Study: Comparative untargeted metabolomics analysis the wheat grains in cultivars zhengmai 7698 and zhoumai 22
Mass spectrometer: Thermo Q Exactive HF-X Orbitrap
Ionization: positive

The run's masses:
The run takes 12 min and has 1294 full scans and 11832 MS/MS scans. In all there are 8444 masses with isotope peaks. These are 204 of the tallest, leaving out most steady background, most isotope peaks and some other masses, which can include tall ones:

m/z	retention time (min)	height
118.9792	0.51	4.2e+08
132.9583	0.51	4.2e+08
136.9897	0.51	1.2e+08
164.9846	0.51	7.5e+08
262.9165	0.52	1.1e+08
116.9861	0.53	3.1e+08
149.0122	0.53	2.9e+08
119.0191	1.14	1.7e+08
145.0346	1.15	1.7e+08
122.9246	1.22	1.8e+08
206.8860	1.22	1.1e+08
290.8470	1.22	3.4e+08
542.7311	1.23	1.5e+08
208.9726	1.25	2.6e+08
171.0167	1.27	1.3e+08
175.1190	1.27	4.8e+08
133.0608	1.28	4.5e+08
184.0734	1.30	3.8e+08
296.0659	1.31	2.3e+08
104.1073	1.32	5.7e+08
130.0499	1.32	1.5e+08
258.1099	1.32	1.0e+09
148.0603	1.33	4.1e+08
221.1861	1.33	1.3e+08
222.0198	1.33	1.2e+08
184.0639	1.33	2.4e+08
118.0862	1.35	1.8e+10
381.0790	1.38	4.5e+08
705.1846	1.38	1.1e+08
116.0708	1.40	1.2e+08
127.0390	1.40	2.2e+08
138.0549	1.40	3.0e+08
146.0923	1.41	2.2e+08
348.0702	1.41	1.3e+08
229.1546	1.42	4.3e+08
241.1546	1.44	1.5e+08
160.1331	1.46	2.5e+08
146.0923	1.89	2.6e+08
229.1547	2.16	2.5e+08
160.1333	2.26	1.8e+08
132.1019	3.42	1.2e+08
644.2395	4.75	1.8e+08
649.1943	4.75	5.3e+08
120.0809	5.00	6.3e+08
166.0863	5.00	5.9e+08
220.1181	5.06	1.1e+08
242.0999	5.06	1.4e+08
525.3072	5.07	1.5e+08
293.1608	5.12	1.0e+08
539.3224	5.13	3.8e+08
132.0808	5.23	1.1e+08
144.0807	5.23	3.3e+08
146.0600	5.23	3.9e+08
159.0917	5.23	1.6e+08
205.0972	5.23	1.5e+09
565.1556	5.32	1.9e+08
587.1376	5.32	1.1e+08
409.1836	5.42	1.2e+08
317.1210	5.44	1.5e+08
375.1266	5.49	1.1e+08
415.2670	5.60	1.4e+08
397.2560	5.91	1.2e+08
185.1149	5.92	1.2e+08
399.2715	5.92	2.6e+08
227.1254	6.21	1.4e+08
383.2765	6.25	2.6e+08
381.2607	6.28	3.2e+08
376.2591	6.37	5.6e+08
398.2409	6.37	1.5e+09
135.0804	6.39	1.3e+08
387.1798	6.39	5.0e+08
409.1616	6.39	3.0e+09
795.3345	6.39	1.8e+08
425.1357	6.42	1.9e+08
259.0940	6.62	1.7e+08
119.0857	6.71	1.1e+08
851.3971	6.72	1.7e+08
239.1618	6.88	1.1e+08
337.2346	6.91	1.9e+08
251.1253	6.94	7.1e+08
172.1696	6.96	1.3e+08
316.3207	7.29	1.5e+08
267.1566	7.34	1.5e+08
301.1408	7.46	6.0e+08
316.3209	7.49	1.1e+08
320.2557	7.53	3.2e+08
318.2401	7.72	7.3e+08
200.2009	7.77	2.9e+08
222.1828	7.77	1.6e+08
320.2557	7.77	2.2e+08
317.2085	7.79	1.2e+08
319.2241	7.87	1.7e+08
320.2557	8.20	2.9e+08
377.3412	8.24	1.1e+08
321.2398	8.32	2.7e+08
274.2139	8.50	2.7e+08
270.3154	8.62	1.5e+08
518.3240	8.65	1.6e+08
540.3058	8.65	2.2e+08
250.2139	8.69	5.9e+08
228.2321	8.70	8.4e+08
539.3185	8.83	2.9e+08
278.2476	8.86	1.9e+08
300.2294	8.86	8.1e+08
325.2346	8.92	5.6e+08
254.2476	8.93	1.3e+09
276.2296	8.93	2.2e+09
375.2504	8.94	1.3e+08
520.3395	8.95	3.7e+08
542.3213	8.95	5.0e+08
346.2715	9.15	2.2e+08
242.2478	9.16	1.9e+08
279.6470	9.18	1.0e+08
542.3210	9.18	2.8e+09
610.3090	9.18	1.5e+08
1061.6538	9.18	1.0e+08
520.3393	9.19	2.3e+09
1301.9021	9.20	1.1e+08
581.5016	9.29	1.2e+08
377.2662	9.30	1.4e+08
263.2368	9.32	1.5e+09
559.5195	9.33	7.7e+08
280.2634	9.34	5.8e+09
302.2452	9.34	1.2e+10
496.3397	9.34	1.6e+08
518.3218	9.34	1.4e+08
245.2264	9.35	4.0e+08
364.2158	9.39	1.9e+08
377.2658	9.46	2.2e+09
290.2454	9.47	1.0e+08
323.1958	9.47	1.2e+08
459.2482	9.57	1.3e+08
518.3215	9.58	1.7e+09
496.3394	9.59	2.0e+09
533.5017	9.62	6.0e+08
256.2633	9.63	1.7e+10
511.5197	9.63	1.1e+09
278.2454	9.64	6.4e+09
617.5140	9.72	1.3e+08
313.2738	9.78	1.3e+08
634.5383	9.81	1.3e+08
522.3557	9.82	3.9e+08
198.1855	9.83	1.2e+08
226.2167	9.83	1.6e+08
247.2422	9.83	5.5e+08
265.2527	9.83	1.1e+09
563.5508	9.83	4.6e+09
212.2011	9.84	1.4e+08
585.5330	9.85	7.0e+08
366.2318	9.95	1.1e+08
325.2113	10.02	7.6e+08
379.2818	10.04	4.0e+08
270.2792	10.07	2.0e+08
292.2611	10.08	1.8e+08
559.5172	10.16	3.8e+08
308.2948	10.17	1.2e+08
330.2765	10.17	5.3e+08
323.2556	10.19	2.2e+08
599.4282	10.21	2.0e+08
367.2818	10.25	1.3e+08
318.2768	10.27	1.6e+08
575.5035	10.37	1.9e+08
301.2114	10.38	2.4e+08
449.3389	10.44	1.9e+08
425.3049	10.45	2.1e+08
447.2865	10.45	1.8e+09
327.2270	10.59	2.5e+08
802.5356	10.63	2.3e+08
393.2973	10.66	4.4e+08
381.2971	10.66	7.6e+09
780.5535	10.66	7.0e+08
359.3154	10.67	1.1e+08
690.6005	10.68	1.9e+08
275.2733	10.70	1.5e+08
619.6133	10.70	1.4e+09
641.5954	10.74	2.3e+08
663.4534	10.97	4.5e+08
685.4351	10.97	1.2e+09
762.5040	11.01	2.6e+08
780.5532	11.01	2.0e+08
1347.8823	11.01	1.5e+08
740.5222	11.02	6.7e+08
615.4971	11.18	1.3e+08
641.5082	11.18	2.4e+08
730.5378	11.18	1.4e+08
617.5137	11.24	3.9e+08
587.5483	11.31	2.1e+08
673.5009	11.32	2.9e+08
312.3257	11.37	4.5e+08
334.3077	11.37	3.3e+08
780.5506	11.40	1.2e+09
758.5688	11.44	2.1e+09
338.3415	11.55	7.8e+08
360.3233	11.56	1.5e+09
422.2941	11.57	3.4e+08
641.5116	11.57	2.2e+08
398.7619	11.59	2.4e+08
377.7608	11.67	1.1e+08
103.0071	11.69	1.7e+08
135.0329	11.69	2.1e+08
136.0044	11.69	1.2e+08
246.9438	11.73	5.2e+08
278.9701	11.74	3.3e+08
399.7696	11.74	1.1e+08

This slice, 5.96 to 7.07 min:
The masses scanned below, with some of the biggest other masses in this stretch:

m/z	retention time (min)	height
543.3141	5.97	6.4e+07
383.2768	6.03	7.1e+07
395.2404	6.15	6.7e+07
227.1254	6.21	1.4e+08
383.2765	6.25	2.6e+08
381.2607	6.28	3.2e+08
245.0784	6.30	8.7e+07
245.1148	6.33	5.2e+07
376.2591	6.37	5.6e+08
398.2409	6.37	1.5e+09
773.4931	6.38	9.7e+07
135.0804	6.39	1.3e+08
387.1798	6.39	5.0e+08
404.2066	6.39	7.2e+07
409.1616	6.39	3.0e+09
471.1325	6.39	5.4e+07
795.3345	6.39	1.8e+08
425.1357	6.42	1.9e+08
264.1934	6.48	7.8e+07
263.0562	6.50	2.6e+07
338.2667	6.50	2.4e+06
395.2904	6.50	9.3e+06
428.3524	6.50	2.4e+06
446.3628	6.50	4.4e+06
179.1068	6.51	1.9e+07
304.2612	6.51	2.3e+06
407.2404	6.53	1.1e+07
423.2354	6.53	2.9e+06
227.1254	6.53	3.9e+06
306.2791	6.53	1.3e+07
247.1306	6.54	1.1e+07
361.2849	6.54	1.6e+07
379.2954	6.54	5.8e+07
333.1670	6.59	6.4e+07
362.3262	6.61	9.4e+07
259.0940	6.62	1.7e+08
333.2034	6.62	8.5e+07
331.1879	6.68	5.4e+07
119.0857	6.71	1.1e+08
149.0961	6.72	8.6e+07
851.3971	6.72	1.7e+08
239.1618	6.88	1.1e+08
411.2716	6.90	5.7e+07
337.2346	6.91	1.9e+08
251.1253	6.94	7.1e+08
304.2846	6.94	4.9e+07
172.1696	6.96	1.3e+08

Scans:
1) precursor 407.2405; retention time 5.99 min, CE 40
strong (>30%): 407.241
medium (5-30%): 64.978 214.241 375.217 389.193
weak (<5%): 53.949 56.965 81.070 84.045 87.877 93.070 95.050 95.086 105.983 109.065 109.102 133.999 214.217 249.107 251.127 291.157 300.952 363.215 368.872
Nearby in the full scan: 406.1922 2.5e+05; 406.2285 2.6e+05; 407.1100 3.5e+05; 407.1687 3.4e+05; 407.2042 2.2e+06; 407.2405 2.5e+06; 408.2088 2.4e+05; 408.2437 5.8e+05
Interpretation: Ion formula probably C21H36NaO6+. This ion alone may not settle the call. The spectrum may be mixed.

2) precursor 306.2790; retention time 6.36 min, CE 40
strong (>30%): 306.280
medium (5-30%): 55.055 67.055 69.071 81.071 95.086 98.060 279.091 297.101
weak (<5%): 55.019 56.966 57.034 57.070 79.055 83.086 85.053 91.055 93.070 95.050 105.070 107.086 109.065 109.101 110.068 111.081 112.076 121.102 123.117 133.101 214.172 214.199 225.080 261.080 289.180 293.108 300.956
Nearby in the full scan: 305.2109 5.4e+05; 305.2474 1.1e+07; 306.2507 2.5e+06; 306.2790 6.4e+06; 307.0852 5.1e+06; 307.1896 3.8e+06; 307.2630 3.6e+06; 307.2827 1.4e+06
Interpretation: Ion formula C20H36NO+; adduct and structure open. A better scan would help confirm this.
Peaks:
- 55.019 C3H3O+
- 55.055 C4H7+
- 57.034 C3H5O+
- 57.070 C4H9+
- 67.055 C5H7+
- 69.071 C5H9+
- 79.055 C6H7+
- 81.071 C6H9+
- 83.086 C6H11+
- 91.055 C7H7+
- 93.070 C7H9+
- 95.050 C6H7O+
- 95.086 C7H11+
- 98.060 C5H8NO+
- 105.070 C8H9+
- 107.086 C8H11+ (loss of C12H25NO)
- 109.065 C7H9O+ (loss of C13H27N)
- 109.101 C8H13+ (loss of C12H23NO)
- 111.081 C7H11O+ (loss of C13H25N)
- 112.076 C6H10NO+ (loss of C14H26)
- 121.102 C9H13+ (loss of C11H23NO)
- 123.117 C9H15+ (loss of C11H21NO)
- 133.101 C10H13+ (loss of C10H23NO)
- 306.280 precursor

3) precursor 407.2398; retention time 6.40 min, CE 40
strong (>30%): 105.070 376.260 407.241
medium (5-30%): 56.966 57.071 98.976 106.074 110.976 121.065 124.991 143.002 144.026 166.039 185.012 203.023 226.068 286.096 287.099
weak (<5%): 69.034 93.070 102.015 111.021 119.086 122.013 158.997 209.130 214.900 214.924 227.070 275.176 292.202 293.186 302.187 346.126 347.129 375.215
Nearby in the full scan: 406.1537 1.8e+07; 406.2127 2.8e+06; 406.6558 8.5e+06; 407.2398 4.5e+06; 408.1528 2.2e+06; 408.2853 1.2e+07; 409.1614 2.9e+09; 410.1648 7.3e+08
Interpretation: Ion formula probably C21H36NaO6+. A better scan would help confirm this. The spectrum may be mixed.

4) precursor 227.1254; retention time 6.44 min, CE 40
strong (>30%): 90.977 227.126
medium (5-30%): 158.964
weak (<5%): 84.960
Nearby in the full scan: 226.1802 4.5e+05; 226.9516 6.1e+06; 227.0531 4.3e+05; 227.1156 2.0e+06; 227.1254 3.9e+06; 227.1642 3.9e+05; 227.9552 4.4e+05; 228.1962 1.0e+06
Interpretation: Ion formula probably C10H20NaO4+. This spectrum alone may not be enough to confirm it. Some main peaks are unassigned, so the spectrum may be mixed. The spectrum may be mixed.

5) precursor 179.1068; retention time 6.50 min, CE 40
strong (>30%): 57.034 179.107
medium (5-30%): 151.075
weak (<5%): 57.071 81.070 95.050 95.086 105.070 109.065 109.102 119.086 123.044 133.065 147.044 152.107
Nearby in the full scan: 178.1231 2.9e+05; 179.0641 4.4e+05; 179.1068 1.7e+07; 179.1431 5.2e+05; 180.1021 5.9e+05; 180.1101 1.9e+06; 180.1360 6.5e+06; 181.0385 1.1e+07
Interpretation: C11H15O2+; most likely C11H14O2 as [M+H]+. No structure assigned.
Peaks:
- 57.034 C3H5O+ (loss of C8H10O)
- 57.071 C4H9+ (loss of C7H6O2)
- 105.070 C8H9+ (loss of C3H6O2)
- 133.065 C9H9O+ (loss of C2H6O)
- 151.075 C9H11O2+ (loss of C2H4)
- 179.107 precursor

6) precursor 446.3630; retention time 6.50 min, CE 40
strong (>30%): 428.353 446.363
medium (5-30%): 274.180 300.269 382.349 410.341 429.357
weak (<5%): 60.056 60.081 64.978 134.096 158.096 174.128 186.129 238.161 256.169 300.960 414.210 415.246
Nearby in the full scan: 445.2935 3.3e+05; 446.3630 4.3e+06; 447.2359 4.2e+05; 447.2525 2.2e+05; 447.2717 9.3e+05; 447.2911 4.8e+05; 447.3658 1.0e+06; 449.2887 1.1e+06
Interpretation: Ion formula C28H48NO3+; adduct and structure open.
Peaks:
- 274.180 C17H24NO2+ (loss of C11H24O)
- 300.269 C21H34N+ (loss of C7H14O3)
- 382.349 C27H44N+ (loss of CH2O2 + H2O)
- 428.353 C28H46NO2+ (loss of H2O)
- 446.363 precursor

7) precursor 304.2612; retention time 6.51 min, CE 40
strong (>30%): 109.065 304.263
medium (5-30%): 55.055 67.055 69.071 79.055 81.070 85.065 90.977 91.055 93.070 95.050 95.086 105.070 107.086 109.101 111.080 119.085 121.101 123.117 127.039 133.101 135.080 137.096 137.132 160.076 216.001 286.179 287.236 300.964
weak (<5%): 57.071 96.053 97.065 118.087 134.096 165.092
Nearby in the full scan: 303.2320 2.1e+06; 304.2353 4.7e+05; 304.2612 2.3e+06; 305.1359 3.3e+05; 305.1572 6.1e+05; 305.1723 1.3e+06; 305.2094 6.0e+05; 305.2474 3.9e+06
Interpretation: Ion formula C18H35NNaO+; adduct and structure open. This ion alone may not settle the call.
Peaks:
- 55.055 C4H7+
- 57.071 C4H9+
- 67.055 C5H7+
- 69.071 C5H9+
- 79.055 C6H7+
- 81.070 C6H9+
- 85.065 C5H9O+
- 91.055 C7H7+
- 93.070 C7H9+
- 95.050 C6H7O+
- 95.086 C7H11+
- 97.065 C6H9O+
- 105.070 C8H9+
- 107.086 C8H11+
- 109.065 C7H9O+
- 109.101 C8H13+ (loss of C10H22NNaO)
- 111.080 C7H11O+ (loss of C11H24NNa)
- 119.085 C9H11+
- 121.101 C9H13+
- 123.117 C9H15+ (loss of C9H20NNaO)
- 133.101 C10H13+
- 137.096 C9H13O+
- 137.132 C10H17+ (loss of C8H18NNaO)
- 287.236 C18H32NaO+ (loss of NH3)
- 304.263 precursor

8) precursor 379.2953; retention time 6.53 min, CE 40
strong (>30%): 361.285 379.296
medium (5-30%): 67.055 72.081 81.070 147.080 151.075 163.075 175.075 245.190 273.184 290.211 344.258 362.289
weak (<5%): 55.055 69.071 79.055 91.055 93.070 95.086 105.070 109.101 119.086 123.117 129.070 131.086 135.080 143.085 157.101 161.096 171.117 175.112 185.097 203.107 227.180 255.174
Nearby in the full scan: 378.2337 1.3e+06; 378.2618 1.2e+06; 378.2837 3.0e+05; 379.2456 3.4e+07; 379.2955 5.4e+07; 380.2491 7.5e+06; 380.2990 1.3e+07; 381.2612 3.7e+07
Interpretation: C22H39N2O3+; most likely C22H38N2O3 as [M+H]+. No structure assigned.
Peaks:
- 67.055 C5H7+
- 69.071 C5H9+
- 72.081 C4H10N+
- 81.070 C6H9+
- 109.101 C8H13+
- 129.070 C10H9+
- 135.080 C9H11O+
- 143.085 C11H11+
- 147.080 C10H11O+
- 151.075 C9H11O2+
- 161.096 C11H13O+
- 163.075 C10H11O2+
- 175.075 C11H11O2+
- 175.112 C12H15O+
- 245.190 C17H25O+ (loss of C5H14N2O2)
- 344.258 C22H34NO2+ (loss of H2O + NH3)
- 361.285 C22H37N2O2+ (loss of H2O)
- 379.296 precursor

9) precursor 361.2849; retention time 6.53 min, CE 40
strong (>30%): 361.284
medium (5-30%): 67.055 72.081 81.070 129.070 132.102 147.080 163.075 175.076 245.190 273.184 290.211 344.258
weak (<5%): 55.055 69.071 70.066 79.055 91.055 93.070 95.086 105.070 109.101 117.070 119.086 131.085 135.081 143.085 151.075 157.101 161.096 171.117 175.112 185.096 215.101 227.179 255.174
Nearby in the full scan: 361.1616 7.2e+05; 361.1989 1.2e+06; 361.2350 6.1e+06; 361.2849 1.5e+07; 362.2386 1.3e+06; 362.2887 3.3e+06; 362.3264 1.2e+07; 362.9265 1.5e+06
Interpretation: Appears at about the same time as scan 8, and the two masses fit one molecule, C22H38N2O3, as [M+H]+ there and [M+H-H2O]+ here. The ion is then C22H37N2O2+.
Peaks:
- 55.055 C4H7+
- 67.055 C5H7+
- 69.071 C5H9+
- 70.066 C4H8N+
- 72.081 C4H10N+
- 79.055 C6H7+
- 81.070 C6H9+
- 91.055 C7H7+
- 93.070 C7H9+
- 95.086 C7H11+
- 105.070 C8H9+
- 109.101 C8H13+
- 117.070 C9H9+
- 119.086 C9H11+
- 129.070 C10H9+
- 131.085 C10H11+
- 132.102 C6H14NO2+
- 135.081 C9H11O+
- 143.085 C11H11+
- 147.080 C10H11O+
- 151.075 C9H11O2+
- 157.101 C12H13+
- 161.096 C11H13O+
- 163.075 C10H11O2+ (loss of C12H26N2)
- 171.117 C13H15+ (loss of C9H22N2O2)
- 175.076 C11H11O2+ (loss of C11H26N2)
- 175.112 C12H15O+ (loss of C10H22N2O)
- 185.096 C13H13O+
- 227.179 C17H23+ (loss of C5H14N2O2)
- 245.190 C17H25O+ (loss of C5H12N2O)
- 290.211 C18H28NO2+ (loss of C4H9N)
- 344.258 C22H34NO2+ (loss of NH3)
- 361.284 precursor

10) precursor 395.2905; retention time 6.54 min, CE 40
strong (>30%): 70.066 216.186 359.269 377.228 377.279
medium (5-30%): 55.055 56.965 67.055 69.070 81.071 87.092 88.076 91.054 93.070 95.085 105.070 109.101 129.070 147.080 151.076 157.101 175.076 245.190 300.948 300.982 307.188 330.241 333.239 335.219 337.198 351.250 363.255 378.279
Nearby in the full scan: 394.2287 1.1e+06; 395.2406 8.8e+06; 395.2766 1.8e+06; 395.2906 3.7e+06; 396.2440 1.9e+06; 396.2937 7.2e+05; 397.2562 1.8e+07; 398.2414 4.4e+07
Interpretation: Ion formula probably C22H39N2O4+. The spectrum may be mixed.

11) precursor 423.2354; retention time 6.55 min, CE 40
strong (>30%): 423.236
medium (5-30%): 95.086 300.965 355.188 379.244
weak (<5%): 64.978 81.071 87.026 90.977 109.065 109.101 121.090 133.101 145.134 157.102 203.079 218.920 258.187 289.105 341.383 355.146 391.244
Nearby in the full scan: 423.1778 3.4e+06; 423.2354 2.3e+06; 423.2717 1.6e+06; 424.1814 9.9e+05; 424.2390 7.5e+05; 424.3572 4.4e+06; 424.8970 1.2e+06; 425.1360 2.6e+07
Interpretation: Low-mass fragments fit 133.101 C10H13+, 109.101 C8H13+, 95.086 C7H11+, 81.071 C6H9+. The spectrum may be mixed.

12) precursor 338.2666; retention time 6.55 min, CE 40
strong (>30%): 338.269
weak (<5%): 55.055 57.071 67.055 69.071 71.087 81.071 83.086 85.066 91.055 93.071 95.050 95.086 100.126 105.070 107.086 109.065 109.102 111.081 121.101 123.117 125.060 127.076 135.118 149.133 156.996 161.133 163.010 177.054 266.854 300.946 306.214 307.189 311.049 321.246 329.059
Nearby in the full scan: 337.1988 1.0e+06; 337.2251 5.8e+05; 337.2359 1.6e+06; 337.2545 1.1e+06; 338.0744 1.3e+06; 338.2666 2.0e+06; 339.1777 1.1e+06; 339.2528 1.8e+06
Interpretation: Ion formula C18H37NNaO3+; adduct and structure open. This ion alone may not settle the call.
Peaks:
- 55.055 C4H7+
- 57.071 C4H9+
- 67.055 C5H7+
- 69.071 C5H9+
- 71.087 C5H11+
- 81.071 C6H9+
- 83.086 C6H11+
- 85.066 C5H9O+
- 91.055 C7H7+
- 93.071 C7H9+
- 95.050 C6H7O+
- 95.086 C7H11+
- 105.070 C8H9+
- 107.086 C8H11+
- 109.065 C7H9O+
- 109.102 C8H13+
- 111.081 C7H11O+
- 121.101 C9H13+
- 123.117 C9H15+
- 125.060 C7H9O2+
- 127.076 C7H11O2+
- 135.118 C10H15+
- 149.133 C11H17+
- 161.133 C12H17+
- 338.269 precursor

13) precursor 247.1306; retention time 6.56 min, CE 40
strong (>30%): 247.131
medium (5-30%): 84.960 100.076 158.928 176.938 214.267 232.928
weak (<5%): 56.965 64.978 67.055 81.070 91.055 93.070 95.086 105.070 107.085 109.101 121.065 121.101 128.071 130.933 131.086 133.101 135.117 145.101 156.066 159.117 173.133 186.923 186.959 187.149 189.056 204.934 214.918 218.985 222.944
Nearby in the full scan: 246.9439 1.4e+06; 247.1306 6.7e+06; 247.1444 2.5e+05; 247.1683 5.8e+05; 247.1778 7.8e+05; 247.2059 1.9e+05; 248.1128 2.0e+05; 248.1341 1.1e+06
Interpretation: Ion formula probably C11H15N6O+. This spectrum alone may not be enough to confirm it.

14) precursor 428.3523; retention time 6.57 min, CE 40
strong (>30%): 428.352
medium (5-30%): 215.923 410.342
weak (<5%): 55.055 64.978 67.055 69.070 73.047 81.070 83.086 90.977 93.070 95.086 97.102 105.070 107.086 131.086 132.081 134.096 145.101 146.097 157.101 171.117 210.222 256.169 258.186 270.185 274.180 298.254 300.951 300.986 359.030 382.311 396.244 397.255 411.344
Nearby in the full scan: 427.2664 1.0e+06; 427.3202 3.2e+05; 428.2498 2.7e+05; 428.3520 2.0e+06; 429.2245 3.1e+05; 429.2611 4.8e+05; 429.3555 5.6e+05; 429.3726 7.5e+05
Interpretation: Ion formula probably C28H46NO2+.
Peaks:
- 55.055 C4H7+
- 67.055 C5H7+
- 69.070 C5H9+
- 81.070 C6H9+
- 83.086 C6H11+
- 93.070 C7H9+
- 95.086 C7H11+
- 97.102 C7H13+
- 105.070 C8H9+
- 107.086 C8H11+
- 131.086 C10H11+
- 132.081 C9H10N+
- 134.096 C9H12N+
- 145.101 C11H13+
- 146.097 C10H12N+
- 157.101 C12H13+
- 171.117 C13H15+
- 210.222 C14H28N+
- 256.169 C17H22NO+ (loss of C11H24O)
- 258.186 C17H24NO+ (loss of C11H22O)
- 270.185 C18H24NO+ (loss of C10H22O)
- 274.180 C17H24NO2+ (loss of C11H22)
- 298.254 C21H32N+ (loss of C7H14O2)
- 382.311 C26H40NO+ (loss of C2H6O)
- 410.342 C28H44NO+ (loss of H2O)
- 428.352 precursor

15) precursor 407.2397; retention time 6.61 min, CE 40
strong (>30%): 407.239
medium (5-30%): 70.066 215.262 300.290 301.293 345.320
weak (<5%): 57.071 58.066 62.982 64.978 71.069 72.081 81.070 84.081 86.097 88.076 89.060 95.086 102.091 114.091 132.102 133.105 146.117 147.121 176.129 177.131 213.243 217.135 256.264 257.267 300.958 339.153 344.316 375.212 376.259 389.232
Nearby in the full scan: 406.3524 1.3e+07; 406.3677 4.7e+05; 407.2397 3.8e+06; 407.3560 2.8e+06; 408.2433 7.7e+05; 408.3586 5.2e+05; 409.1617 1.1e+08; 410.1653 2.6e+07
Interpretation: Low-mass fragments fit 89.060 C4H9O2+, 88.076 C4H10NO+, 86.097 C5H12N+, 84.081 C5H10N+, 70.066 C4H8N+, 57.071 C4H9+. Commonly read as 70.066 (proline immonium), though other structures fit.

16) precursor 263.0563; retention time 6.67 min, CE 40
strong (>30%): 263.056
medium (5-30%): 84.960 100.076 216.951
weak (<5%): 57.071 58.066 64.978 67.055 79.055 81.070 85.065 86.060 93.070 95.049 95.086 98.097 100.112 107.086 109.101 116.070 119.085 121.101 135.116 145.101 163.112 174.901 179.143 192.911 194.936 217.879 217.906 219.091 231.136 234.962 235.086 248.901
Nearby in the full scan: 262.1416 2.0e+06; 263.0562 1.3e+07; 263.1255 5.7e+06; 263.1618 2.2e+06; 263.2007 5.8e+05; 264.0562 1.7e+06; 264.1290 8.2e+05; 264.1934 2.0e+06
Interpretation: Low-mass fragments fit 119.085 C9H11+, 107.086 C8H11+, 100.076 C5H10NO+, 95.049 C6H7O+, 93.070 C7H9+, 86.060 C4H8NO+, 79.055 C6H7+, 67.055 C5H7+, 58.066 C3H8N+, 57.071 C4H9+.

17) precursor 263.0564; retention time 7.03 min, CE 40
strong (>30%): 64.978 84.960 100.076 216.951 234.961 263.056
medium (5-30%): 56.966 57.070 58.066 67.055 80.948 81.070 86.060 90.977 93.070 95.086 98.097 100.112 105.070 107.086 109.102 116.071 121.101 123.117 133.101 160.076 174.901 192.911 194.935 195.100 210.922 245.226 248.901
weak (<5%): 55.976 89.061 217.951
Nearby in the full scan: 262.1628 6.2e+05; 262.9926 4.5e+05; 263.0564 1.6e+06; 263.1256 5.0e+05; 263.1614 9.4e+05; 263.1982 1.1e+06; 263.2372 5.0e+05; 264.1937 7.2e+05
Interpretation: Low-mass fragments fit 123.117 C9H15+, 121.101 C9H13+, 107.086 C8H11+, 105.070 C8H9+, 100.076 C5H10NO+, 93.070 C7H9+, 86.060 C4H8NO+, 67.055 C5H7+, 58.066 C3H8N+, 57.070 C4H9+. The spectrum may be mixed.

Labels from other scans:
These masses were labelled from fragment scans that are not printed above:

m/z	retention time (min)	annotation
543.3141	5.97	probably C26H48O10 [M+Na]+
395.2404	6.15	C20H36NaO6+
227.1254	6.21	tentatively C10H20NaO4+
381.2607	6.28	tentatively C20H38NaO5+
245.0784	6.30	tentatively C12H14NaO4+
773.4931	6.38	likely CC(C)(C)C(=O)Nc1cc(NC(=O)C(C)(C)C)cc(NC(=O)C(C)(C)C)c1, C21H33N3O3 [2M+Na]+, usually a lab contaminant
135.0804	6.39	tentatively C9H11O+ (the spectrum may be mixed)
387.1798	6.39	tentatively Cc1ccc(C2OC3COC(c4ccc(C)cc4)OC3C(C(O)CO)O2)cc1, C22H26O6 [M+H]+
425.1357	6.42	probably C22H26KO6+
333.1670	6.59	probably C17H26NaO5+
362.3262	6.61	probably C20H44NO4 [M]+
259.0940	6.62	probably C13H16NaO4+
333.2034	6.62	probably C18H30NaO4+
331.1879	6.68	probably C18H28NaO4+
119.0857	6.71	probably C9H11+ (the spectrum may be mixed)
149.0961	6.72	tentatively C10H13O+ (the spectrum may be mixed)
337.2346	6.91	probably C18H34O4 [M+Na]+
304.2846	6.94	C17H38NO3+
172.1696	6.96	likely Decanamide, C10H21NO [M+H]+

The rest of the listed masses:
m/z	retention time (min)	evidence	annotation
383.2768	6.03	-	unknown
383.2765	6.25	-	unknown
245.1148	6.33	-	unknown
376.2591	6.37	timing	probably [M+H]+ of the molecule that gives 773.4931 (C21H33N3O3), usually a lab contaminant
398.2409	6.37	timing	probably [M+Na]+ of the molecule that gives 773.4931 (C21H33N3O3), usually a lab contaminant
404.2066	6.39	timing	probably [M+NH4]+ of the molecule that gives 387.1798 (C22H26O6)
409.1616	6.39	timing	probably [M+Na]+ of the molecule that gives 387.1798 (C22H26O6)
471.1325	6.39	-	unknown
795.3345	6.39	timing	probably [2M+Na]+ of the molecule that gives 387.1798 (C22H26O6)
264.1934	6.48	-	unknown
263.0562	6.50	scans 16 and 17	unknown
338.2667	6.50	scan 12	probably C18H37NNaO3+
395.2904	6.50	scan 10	tentatively C22H39N2O4+ (the spectrum may be mixed)
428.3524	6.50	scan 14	tentatively C28H46NO2+
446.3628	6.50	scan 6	C28H48NO3+
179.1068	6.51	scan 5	probably C11H14O2 [M+H]+
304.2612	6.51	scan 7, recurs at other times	probably C18H35NNaO+ (perhaps background, or a peak's tail)
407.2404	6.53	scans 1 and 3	tentatively C21H36NaO6+ (the spectrum may be mixed)
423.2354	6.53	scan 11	unknown
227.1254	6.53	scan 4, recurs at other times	tentatively C10H20NaO4+ (the spectrum may be mixed) (perhaps background, or a peak's tail)
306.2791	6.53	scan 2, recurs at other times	probably C20H36NO+ (perhaps background, or a peak's tail)
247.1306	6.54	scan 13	tentatively C11H15N6O+
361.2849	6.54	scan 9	tentatively C22H37N2O2+
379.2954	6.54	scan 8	probably C22H38N2O3 [M+H]+
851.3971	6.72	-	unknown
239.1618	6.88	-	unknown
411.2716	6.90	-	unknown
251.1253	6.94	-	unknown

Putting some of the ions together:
- At 6.38 min, 3 masses probably come from one molecule, likely CC(C)(C)C(=O)Nc1cc(NC(=O)C(C)(C)C)cc(NC(=O)C(C)(C)C)c1 (C21H33N3O3), usually a lab contaminant: 773.4931 [2M+Na]+, 376.2591 [M+H]+ and 398.2409 [M+Na]+.
- At 6.39 min, 4 masses probably come from one molecule, tentatively Cc1ccc(C2OC3COC(c4ccc(C)cc4)OC3C(C(O)CO)O2)cc1 (C22H26O6): 387.1798 [M+H]+, 409.1616 [M+Na]+, 404.2066 [M+NH4]+ and 795.3345 [2M+Na]+.